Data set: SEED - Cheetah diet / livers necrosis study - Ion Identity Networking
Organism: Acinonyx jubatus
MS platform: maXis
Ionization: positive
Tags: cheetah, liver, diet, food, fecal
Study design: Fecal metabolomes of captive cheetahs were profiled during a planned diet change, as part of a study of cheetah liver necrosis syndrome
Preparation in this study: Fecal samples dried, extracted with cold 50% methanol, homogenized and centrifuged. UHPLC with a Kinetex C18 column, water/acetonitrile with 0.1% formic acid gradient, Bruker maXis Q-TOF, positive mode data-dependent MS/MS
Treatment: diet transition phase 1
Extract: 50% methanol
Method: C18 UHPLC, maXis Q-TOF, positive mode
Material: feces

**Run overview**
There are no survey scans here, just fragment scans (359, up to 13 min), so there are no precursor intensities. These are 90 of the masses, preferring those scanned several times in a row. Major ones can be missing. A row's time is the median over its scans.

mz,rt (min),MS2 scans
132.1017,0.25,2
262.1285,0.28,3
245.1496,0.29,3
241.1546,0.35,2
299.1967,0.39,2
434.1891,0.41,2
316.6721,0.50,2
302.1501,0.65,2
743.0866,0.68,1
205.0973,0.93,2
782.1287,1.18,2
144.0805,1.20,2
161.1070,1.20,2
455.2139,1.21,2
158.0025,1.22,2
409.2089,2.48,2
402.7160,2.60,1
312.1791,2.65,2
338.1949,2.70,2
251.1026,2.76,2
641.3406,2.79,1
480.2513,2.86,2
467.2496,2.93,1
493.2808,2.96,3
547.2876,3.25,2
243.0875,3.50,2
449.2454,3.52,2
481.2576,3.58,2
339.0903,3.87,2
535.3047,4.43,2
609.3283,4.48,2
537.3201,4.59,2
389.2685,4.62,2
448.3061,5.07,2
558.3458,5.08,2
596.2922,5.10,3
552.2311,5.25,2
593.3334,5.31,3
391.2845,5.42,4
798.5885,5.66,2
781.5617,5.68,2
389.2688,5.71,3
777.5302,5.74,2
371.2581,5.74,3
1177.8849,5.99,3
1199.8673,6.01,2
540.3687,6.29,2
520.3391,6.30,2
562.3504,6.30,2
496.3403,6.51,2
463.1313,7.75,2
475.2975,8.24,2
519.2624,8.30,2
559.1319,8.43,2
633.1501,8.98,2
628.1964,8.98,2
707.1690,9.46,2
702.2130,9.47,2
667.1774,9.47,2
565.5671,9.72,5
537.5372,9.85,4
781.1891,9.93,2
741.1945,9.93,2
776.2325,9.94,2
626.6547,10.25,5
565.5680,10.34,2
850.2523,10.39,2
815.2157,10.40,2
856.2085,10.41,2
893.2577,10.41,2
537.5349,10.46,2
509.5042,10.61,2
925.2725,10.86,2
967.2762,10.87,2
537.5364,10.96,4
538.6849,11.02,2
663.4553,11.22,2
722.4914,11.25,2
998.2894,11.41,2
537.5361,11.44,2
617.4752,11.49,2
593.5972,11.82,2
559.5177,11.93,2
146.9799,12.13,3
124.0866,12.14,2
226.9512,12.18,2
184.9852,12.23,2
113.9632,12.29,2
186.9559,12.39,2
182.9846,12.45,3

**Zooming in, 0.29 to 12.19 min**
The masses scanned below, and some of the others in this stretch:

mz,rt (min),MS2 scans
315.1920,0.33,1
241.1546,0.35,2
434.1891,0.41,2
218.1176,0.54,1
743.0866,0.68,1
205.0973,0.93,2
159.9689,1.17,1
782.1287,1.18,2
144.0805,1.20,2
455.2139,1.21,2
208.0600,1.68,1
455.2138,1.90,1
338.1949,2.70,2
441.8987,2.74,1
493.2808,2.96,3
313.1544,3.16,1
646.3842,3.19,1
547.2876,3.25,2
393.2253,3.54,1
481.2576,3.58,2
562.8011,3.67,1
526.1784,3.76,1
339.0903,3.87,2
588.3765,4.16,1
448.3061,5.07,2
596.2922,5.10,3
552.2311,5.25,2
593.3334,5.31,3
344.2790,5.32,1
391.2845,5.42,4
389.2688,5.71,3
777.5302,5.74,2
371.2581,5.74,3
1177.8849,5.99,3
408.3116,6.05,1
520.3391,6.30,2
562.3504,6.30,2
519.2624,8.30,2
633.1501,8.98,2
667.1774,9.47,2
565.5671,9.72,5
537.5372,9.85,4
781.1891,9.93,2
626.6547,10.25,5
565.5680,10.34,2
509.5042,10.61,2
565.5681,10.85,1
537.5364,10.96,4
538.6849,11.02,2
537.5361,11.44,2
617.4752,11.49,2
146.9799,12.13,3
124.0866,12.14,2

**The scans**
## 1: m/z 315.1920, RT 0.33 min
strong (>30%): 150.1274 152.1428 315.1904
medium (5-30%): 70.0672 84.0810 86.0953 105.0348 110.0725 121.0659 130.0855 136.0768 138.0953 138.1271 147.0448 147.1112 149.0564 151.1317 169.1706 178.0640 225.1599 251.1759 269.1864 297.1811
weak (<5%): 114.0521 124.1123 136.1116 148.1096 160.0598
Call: Best ion formula, uncertain: C15H27N2O5+. A better scan would help confirm this. Estimated probability 0.74.
Peak formulas, by exact mass:
  m/z 84.0810 C5H10N+
  m/z 86.0953 C5H12N+
  m/z 124.1123 C8H14N+
  m/z 130.0855 C6H12NO2+
  m/z 136.1116 C9H14N+
  m/z 138.1271 C9H16N+
  m/z 147.0448 C9H7O2+
  m/z 149.0564 C4H9N2O4+
  m/z 150.1274 C10H16N+
  m/z 152.1428 C10H18N+
  m/z 160.0598 C6H10NO4+
  m/z 169.1706 C10H21N2+
  m/z 225.1599 C12H21N2O2+
  m/z 251.1759 C14H23N2O2+
  m/z 269.1864 C14H25N2O3+
  m/z 297.1811 C15H25N2O4+
  m/z 315.1904 C15H27N2O5+ (precursor)

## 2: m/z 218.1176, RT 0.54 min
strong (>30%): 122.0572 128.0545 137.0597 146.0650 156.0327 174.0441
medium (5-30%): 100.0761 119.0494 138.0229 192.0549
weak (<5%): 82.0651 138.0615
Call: By mass alone: 137.0597 C8H9O2+, 100.0761 C5H10NO+.

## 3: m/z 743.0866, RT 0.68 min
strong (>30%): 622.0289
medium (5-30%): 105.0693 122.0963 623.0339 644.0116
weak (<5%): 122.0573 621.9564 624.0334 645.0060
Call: By mass alone: 122.0963 C8H12N+, 105.0693 C8H9+.

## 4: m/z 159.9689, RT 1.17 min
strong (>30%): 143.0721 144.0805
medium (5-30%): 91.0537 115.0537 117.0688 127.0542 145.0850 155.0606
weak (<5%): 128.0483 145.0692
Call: No annotation.

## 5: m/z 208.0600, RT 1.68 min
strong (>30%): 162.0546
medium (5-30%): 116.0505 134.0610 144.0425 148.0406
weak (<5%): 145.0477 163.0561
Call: Losses from the precursor: CH2O2 to 162.0546. Ranked ion formulas (unconfirmed): C10H10NO4+ 0.73. Top candidate: [M+H]+ of C10H9NO4.

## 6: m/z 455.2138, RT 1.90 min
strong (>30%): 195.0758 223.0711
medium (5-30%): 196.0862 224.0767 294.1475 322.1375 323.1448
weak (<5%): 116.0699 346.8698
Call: Ranked ion formulas (unconfirmed): C20H31N4O8+ 0.26.

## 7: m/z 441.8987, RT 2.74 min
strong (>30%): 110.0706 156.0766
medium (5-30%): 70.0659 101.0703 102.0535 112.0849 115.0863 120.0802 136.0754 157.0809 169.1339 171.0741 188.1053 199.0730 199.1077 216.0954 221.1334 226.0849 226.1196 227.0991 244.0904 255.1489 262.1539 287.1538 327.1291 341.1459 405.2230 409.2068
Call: By mass alone: 169.1339 C9H17N2O+, 156.0766 C6H10N3O2+, 136.0754 C8H10NO+, 120.0802 C8H10N+, 115.0863 C5H11N2O+, 110.0706 C5H8N3+, 101.0703 C4H9N2O+.

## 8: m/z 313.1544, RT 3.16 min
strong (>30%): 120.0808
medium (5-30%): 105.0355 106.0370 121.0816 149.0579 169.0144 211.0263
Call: [M+H]+ of C18H20N2O3; a weak lead is Phe-Phe, NC(Cc1ccccc1)C(=O)NC(Cc1ccccc1)C(=O)O or something close to it. Estimated probability 0.63.
Peak formulas, by exact mass:
  m/z 120.0808 C8H10N+

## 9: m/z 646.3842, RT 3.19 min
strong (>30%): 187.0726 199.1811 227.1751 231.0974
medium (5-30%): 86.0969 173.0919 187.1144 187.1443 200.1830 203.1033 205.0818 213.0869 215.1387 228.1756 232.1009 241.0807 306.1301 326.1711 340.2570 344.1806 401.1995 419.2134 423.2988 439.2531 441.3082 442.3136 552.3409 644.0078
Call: By mass alone: 173.0919 C7H13N2O3+, 86.0969 C5H12N+.

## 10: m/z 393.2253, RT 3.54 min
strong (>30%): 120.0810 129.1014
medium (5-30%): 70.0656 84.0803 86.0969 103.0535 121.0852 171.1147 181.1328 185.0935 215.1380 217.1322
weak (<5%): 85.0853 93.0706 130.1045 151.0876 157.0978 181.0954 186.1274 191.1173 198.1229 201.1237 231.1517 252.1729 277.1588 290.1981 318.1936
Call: By mass alone: 120.0810 C8H10N+, 103.0535 C8H7+, 86.0969 C5H12N+, 84.0803 C5H10N+, 70.0656 C4H8N+.

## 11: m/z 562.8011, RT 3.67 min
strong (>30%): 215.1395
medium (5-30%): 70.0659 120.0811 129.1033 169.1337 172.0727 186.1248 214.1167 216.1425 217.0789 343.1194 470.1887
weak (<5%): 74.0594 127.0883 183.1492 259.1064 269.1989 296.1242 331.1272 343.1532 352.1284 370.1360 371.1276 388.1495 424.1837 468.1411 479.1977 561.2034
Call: By mass alone: 169.1337 C9H17N2O+, 120.0811 C8H10N+.

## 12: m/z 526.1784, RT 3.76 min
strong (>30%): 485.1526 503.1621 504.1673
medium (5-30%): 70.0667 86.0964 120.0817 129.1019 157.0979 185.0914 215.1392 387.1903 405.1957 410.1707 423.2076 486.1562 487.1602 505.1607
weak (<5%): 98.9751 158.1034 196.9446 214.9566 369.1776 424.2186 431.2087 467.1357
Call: By mass alone: 129.1019 C6H13N2O+, 86.0964 C5H12N+.

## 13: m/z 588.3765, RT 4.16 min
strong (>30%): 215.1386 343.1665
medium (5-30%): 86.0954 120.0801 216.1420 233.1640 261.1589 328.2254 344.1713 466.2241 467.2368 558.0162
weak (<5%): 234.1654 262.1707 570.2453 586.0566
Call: Ion C31H50N5O6+, likely [M+H]+ of C31H49N5O6; structure open. Estimated probability 0.92.
Chance of each structure for C31H49N5O6 [M+H]+:
  CCC(C)C(NC(=O)C(N)Cc1ccccc1)C(=O)NC(C(=O)N1CCCC1C(=O)NC(C(=O)O)C(C)C)C(C)CC (in silico): 0.07
  CC(C)CC(NC(=O)C(N)Cc1ccccc1)C(=O)NC(CC(C)C)C(=O)N1CCCC1C(=O)NC(C(=O)O)C(C)C (in silico): 0.05
  not listed: 0.88
Peak formulas, by exact mass:
  m/z 86.0954 C5H12N+
  m/z 120.0801 C8H10N+
  m/z 215.1386 C10H19N2O3+
  m/z 233.1640 C14H21N2O+
  m/z 261.1589 C15H21N2O2+

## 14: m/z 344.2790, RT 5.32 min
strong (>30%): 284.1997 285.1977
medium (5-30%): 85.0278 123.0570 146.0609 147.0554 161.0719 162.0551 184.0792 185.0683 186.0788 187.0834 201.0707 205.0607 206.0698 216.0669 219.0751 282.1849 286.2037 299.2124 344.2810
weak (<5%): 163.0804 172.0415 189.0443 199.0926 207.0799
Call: Best ion formula, uncertain: C19H38NO4+. Some main peaks are unassigned, so the spectrum may be mixed.

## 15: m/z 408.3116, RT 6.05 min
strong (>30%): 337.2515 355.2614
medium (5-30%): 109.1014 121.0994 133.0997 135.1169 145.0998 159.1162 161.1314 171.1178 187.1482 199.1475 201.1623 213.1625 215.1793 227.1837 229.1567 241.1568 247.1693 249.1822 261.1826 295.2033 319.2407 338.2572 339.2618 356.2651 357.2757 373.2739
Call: [M+NH4]+ of C24H38O4; a weak lead is 7alpha-hydroxy-3-oxo-5beta-cholan-24-oate, CC(CCC(=O)O)C1CCC2C3C(O)CC4CC(=O)CCC4(C)C3CCC12C or something close to it. Estimated probability 0.67.
Chance of each structure for C24H38O4 [M+NH4]+:
  7alpha-hydroxy-3-oxo-5beta-cholan-24-oate, CC(CCC(=O)O)C1CCC2C3C(O)CC4CC(=O)CCC4(C)C3CCC12C: 0.40
  12alpha-hydroxy-3-oxo-5beta-cholan-24-oate, CC(CCC(=O)O)C1CCC2C3CCC4CC(=O)CCC4(C)C3CC(O)C12C: 0.24
  3beta-Hydroxy-11-oxo-5beta-cholan-24-oic Acid, CC(CCC(=O)O)C1CCC2C3CCC4CC(O)CCC4(C)C3C(=O)CC12C: 0.06
  CC(CCC(=O)O)C1CCC2C3CC(=O)C4CC(O)CCC4(C)C3CCC12C: 0.05
  not listed: 0.25
Peak formulas, by exact mass:
  m/z 109.1014 C8H13+
  m/z 135.1169 C10H15+
  m/z 159.1162 C12H15+
  m/z 161.1314 C12H17+
  m/z 187.1482 C14H19+
  m/z 199.1475 C15H19+
  m/z 213.1625 C16H21+
  m/z 215.1793 C16H23+
  m/z 247.1693 C16H23O2+
  m/z 319.2407 C24H31+
  m/z 337.2515 C24H33O+
  m/z 355.2614 C24H35O2+
  m/z 373.2739 C24H37O3+

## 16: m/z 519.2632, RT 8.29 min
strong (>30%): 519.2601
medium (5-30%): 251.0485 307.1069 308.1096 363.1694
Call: Best ion formula, uncertain: C32H36N2NaO3+. This ion alone may not settle the call. Estimated probability 0.60.
Peak formulas, by exact mass:
  m/z 307.1069 C18H15N2O3+
  m/z 363.1694 C22H23N2O3+
  m/z 519.2601 C32H36N2NaO3+ (precursor)

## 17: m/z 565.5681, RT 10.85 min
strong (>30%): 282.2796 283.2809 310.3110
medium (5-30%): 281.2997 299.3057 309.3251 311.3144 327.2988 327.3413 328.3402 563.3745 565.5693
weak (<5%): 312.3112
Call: Likely N-[2-(hexadecanoylamino)ethyl]octadecanamide, CCCCCCCCCCCCCCCCCC(=O)NCCNC(=O)CCCCCCCCCCCCCCC or a close isomer (C36H72N2O2, [M+H]+). Estimated probability 0.73. Class: Fatty Acyls.
Peak formulas, by exact mass:
  m/z 282.2796 C18H36NO+
  m/z 299.3057 C18H39N2O+
  m/z 309.3251 C20H41N2+
  m/z 310.3110 C20H40NO+
  m/z 565.5693 C36H73N2O2+ (precursor)

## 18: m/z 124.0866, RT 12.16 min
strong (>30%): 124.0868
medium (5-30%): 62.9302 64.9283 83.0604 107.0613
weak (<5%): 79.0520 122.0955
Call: Composition C6H10N3+; not identified further. A better scan would help confirm this.

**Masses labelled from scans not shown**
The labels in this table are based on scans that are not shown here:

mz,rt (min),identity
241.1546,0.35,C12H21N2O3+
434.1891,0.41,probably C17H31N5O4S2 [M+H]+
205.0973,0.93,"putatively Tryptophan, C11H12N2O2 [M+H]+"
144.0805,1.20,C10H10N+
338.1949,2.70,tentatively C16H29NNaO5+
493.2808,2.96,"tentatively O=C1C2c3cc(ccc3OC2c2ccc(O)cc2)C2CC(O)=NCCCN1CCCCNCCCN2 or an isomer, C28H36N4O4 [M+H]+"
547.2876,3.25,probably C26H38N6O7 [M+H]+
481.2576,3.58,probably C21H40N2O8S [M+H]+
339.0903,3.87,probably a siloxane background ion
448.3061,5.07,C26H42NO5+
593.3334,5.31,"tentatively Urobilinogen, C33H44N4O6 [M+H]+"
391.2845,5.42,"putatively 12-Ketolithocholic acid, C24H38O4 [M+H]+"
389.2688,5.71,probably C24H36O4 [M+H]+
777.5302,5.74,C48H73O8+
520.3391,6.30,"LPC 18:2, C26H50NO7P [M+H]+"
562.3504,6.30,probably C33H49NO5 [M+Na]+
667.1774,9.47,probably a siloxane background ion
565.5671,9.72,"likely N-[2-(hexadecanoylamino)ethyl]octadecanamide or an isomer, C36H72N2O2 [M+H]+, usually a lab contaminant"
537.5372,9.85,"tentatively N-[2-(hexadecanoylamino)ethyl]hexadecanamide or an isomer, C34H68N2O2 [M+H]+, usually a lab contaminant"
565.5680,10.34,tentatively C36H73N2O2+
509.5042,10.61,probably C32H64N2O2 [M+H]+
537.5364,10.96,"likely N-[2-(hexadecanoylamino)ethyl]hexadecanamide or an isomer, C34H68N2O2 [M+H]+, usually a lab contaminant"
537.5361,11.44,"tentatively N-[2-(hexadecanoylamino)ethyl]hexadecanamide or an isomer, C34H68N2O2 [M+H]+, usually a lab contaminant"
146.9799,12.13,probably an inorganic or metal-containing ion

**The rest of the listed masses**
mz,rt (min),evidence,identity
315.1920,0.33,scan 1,tentatively C15H27N2O5+
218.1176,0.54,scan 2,unlabelled
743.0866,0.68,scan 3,unlabelled
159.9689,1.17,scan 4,unlabelled
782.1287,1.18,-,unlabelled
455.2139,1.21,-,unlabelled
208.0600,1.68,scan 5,unlabelled
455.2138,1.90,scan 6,unlabelled
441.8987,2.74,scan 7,unlabelled
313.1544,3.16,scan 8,"tentatively Phe-Phe or an isomer, C18H20N2O3 [M+H]+"
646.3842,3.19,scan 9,unlabelled
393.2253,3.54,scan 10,unlabelled
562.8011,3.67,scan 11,unlabelled
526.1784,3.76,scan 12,unlabelled
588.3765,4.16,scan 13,probably C31H49N5O6 [M+H]+
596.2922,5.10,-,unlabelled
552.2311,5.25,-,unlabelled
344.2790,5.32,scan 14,tentatively C19H38NO4+ (the spectrum may be mixed)
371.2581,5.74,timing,probably [M+H-H2O]+ of the molecule that gives 389.2688 (C24H36O4)
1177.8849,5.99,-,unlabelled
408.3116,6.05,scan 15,"tentatively 7alpha-hydroxy-3-oxo-5beta-cholan-24-oate or an isomer, C24H38O4 [M+NH4]+"
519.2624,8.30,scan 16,tentatively C32H36N2NaO3+
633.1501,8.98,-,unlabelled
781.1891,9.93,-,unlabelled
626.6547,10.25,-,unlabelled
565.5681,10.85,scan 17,"likely N-[2-(hexadecanoylamino)ethyl]octadecanamide or an isomer, C36H72N2O2 [M+H]+, usually a lab contaminant"
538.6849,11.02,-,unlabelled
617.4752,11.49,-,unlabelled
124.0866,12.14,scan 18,probably C6H10N3+

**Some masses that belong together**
- At 5.71 min, 2 masses probably come from one molecule, C24H36O4: 389.2688 [M+H]+ and 371.2581 [M+H-H2O]+.